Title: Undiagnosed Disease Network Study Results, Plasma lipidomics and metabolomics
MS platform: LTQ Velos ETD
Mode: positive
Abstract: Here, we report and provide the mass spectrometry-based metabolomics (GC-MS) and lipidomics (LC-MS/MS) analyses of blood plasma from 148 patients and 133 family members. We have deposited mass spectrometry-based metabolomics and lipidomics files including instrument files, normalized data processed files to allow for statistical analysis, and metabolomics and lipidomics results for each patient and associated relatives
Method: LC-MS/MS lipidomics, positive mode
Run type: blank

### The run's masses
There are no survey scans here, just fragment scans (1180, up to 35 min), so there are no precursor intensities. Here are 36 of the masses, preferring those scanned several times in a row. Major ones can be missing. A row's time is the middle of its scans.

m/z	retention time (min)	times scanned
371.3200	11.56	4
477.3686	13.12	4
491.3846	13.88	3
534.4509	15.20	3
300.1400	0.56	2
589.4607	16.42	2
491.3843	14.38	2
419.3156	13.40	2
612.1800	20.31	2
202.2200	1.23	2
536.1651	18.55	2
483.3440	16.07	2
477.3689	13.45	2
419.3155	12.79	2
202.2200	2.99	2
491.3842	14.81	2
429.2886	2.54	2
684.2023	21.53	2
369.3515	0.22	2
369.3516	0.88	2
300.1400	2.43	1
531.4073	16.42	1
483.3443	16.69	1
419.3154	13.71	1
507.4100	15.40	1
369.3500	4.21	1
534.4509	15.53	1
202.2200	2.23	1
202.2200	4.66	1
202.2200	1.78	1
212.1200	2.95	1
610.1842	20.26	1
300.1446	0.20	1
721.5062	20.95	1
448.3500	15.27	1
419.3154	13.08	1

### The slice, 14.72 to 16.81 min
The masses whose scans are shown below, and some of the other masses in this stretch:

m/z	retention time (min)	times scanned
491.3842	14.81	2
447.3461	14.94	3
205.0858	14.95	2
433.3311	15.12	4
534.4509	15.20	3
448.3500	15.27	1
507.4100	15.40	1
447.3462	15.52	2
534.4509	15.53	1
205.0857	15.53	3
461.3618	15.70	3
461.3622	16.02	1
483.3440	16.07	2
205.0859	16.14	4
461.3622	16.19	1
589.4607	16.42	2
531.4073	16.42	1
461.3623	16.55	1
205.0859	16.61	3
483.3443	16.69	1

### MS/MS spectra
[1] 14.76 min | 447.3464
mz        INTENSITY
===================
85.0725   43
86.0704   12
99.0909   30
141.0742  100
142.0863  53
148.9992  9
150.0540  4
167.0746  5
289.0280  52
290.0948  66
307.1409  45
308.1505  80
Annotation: Tentative composition C28H47O4+. This scan alone may not settle the call. Much of the strong signal is not assigned to this ion.

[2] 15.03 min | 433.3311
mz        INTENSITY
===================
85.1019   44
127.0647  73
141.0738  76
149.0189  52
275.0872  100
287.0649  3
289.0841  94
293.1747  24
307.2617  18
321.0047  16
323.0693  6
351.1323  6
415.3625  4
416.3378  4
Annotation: Tentative composition C27H45O4+. This scan alone may not settle the call. Much of the strong signal is not assigned to this ion.

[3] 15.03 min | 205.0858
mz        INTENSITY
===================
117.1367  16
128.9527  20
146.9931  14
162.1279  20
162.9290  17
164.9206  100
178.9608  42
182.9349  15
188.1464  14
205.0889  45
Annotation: Likely inorganic or metal-containing ion. (p = 0.80)

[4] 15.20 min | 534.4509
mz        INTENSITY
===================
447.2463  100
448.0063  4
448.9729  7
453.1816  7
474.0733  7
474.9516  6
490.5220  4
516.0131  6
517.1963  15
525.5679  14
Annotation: Tentative composition C33H60NO4+. This scan alone may not settle the call. Much of the strong signal is not assigned to this ion.

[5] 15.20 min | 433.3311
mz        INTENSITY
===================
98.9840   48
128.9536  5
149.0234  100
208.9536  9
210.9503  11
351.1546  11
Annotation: Tentative composition C27H45O4+. (p = 0.58).
Structure candidates for C27H44O4 [M+H]+, most likely first:
  2-O-decyl 1-O-nonyl benzene-1,2-dicarboxylate, CCCCCCCCCCOC(=O)c1ccccc1C(=O)OCCCCCCCCC: 0.16
  not listed: 0.84
Fragment ions:
  149.0234 C8H5O3+

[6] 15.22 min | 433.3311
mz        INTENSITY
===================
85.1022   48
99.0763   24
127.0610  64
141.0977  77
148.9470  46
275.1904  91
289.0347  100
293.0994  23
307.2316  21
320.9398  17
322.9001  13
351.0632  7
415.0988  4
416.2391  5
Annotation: Tentative composition C27H45O4+. This scan alone may not settle the call. Much of the strong signal is not assigned to this ion.

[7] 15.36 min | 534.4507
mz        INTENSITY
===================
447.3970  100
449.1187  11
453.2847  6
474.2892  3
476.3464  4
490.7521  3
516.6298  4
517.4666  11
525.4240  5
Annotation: Tentative composition C33H60NO4+. This scan alone may not settle the call.

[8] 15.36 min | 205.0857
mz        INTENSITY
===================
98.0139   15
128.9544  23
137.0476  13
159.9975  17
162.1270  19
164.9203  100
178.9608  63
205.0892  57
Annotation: Tentative composition C12H13O3+. This scan alone may not settle the call.

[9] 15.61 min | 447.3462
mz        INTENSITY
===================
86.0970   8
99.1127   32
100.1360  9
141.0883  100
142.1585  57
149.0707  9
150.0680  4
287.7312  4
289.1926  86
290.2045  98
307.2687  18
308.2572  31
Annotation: Tentative composition C28H47O4+. This scan alone may not settle the call. Much of the strong signal is not assigned to this ion.

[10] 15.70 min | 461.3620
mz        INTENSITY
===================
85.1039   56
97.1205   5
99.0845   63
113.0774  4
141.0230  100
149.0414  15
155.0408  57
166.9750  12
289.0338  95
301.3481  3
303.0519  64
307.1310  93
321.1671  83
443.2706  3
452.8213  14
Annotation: Tentative composition C29H49O4+. This scan alone may not settle the call. Much of the strong signal is not assigned to this ion.

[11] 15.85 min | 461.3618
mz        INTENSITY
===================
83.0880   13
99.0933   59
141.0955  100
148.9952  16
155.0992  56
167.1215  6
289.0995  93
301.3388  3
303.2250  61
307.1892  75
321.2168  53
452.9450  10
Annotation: Ion formula C29H49O4+; adduct and structure open. This scan alone may not settle the call. Much of the strong signal is not assigned to this ion.

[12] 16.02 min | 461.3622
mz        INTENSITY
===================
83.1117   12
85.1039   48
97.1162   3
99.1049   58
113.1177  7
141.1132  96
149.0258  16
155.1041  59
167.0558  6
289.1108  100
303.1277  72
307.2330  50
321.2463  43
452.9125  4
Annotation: Ion formula C29H49O4+; adduct and structure open. This scan alone may not settle the call. Much of the strong signal is not assigned to this ion.

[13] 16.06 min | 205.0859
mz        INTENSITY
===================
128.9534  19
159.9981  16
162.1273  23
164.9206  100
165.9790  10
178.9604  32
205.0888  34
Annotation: Likely inorganic or metal-containing ion. This scan alone may not settle the call. (p = 0.77)

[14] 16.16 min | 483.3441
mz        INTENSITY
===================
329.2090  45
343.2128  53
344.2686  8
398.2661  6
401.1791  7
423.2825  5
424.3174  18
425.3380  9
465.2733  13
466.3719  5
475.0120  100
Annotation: Tentative composition C29H48NaO4+. This ion alone may not settle the call.

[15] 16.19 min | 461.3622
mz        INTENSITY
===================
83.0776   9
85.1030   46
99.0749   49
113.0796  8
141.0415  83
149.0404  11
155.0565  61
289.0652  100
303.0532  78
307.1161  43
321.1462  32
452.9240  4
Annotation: Tentative composition C29H49O4+. This scan alone may not settle the call. Much of the strong signal is not assigned to this ion.

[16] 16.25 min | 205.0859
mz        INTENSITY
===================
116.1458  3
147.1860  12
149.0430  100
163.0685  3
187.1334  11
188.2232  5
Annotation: Tentative composition C12H13O3+. This scan alone may not settle the call. Much of the strong signal is not assigned to this ion.

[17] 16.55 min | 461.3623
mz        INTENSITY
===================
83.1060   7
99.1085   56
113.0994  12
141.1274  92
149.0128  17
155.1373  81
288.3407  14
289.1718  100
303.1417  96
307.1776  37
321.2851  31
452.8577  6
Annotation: Tentative composition C29H49O4+. This scan alone may not settle the call. Much of the strong signal is not assigned to this ion.

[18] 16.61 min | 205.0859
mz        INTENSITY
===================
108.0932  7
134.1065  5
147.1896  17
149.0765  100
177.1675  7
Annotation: Tentative composition C12H13O3+. This scan alone may not settle the call. Much of the strong signal is not assigned to this ion.

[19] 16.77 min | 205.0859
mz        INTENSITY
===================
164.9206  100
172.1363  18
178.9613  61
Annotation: Tentative composition C12H13O3+. This scan alone may not settle the call.

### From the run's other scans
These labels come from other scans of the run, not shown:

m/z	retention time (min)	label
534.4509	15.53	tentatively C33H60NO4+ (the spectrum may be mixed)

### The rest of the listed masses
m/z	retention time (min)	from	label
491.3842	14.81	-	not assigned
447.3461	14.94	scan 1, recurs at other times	tentatively C28H47O4+ (the spectrum may be mixed) (perhaps background, or a peak's tail)
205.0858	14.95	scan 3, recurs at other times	probably an inorganic or metal-containing ion (perhaps background, or a peak's tail)
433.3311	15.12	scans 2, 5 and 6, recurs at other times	tentatively C27H45O4+ (the spectrum may be mixed) (perhaps background, or a peak's tail)
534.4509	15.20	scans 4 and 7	tentatively C33H60NO4+ (the spectrum may be mixed)
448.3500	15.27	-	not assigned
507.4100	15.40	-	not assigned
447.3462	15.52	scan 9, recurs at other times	tentatively C28H47O4+ (the spectrum may be mixed) (perhaps background, or a peak's tail)
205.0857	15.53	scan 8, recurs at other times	tentatively C12H13O3+ (perhaps background, or a peak's tail)
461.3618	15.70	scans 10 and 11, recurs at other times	tentatively C29H49O4+ (the spectrum may be mixed) (perhaps background, or a peak's tail)
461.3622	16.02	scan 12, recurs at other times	probably C29H49O4+ (the spectrum may be mixed) (perhaps background, or a peak's tail)
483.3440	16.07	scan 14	tentatively C29H48NaO4+
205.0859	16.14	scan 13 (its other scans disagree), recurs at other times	probably an inorganic or metal-containing ion (perhaps background, or a peak's tail)
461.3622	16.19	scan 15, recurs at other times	tentatively C29H49O4+ (the spectrum may be mixed) (perhaps background, or a peak's tail)
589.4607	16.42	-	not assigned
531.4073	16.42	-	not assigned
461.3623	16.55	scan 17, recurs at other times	tentatively C29H49O4+ (the spectrum may be mixed) (perhaps background, or a peak's tail)
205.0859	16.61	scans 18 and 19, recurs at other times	tentatively C12H13O3+ (the spectrum may be mixed) (perhaps background, or a peak's tail)
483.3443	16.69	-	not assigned